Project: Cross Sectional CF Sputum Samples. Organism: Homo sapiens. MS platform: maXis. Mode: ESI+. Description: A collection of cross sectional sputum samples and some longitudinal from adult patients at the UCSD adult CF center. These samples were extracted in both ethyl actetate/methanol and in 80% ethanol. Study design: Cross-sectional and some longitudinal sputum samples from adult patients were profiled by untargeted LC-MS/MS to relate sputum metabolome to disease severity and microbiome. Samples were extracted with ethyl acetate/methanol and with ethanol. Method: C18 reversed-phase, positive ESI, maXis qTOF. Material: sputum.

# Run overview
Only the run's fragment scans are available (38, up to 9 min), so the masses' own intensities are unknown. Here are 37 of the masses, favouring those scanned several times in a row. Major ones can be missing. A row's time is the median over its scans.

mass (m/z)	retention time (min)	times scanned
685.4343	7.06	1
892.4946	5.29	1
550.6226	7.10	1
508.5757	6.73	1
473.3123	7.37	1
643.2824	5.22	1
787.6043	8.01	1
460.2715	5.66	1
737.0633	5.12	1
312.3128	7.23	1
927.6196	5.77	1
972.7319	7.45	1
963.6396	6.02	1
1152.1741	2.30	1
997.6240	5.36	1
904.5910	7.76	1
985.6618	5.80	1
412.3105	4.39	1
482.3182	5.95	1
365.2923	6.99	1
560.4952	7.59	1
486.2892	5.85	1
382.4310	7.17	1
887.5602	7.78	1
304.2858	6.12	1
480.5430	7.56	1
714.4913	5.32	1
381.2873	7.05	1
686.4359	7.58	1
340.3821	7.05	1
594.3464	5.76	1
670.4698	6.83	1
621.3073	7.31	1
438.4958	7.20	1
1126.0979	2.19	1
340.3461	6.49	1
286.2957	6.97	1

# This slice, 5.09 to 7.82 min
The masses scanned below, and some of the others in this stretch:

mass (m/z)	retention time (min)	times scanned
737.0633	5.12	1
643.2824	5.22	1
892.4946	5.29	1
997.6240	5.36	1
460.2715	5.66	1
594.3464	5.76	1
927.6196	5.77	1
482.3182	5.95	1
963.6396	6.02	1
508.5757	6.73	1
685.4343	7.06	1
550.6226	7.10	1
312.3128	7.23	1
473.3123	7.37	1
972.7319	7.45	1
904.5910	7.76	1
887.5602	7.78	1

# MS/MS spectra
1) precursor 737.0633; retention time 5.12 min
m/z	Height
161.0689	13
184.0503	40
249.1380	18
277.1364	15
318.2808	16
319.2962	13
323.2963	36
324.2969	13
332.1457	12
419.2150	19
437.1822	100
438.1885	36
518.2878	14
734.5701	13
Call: Unknown.

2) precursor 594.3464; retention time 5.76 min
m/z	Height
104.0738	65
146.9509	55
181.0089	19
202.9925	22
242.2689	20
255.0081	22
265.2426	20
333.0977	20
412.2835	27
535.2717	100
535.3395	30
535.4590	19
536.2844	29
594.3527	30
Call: Losses from the precursor: C3H9N to 535.2717.

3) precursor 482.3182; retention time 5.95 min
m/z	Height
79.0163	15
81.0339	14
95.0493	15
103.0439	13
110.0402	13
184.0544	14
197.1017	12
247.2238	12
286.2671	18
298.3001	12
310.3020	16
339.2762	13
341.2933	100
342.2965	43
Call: Low-mass fragments fit 81.0339 C5H5O+.

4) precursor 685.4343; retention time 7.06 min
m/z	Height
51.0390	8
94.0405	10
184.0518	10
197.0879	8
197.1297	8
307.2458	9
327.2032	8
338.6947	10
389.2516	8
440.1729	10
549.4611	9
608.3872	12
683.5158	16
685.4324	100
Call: Composition C42H63NaO4P+; not identified further. Another ion of the same compound would help confirm this.

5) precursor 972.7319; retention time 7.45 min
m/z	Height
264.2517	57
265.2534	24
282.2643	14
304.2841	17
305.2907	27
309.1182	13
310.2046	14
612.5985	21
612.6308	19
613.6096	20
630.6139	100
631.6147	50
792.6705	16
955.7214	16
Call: Probably Hex2Cer 42:2;O2, C54H101NO13, as [M+H]+.

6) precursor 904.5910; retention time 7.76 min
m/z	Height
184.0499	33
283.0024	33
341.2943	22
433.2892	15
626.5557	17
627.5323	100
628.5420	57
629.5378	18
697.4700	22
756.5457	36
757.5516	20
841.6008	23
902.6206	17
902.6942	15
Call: Ion formula probably C47H87NO13P+.
Peak formulas, by exact mass:
  627.5323 = C41H71O4+
  757.5516 = C46H78O6P+

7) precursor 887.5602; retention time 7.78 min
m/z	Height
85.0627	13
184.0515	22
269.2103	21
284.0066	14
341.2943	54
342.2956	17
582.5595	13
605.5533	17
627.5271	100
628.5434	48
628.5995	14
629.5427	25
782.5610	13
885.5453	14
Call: A weak lead: PI 38:4, C47H83O13P, [M+H]+.
Peak formulas, by exact mass:
  184.0515 = C12H8O2+•
  269.2103 = C16H29O3+
  284.0066 = C11H9O7P+•
  605.5533 = C39H73O4+
  628.5434 = C41H72O4+•

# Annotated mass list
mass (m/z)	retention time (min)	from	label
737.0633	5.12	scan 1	not assigned
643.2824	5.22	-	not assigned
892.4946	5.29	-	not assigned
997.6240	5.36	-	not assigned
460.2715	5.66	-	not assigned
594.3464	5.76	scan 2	not assigned
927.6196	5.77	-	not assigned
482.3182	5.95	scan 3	not assigned
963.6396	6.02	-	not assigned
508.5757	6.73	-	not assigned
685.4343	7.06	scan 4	probably C42H63NaO4P+
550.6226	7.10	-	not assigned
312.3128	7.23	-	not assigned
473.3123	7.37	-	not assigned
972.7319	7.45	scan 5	likely Hex2Cer 42:2;O2, C54H101NO13 [M+H]+
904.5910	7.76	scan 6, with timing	probably [M+NH4]+ of the molecule that gives 887.5602 (tentatively PI 38:4)
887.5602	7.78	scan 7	tentatively PI 38:4, C47H83O13P [M+H]+

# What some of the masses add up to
- At 7.78 min, 2 masses probably come from one molecule, tentatively PI 38:4 (C47H83O13P): 887.5602 [M+H]+ and 904.5910 [M+NH4]+.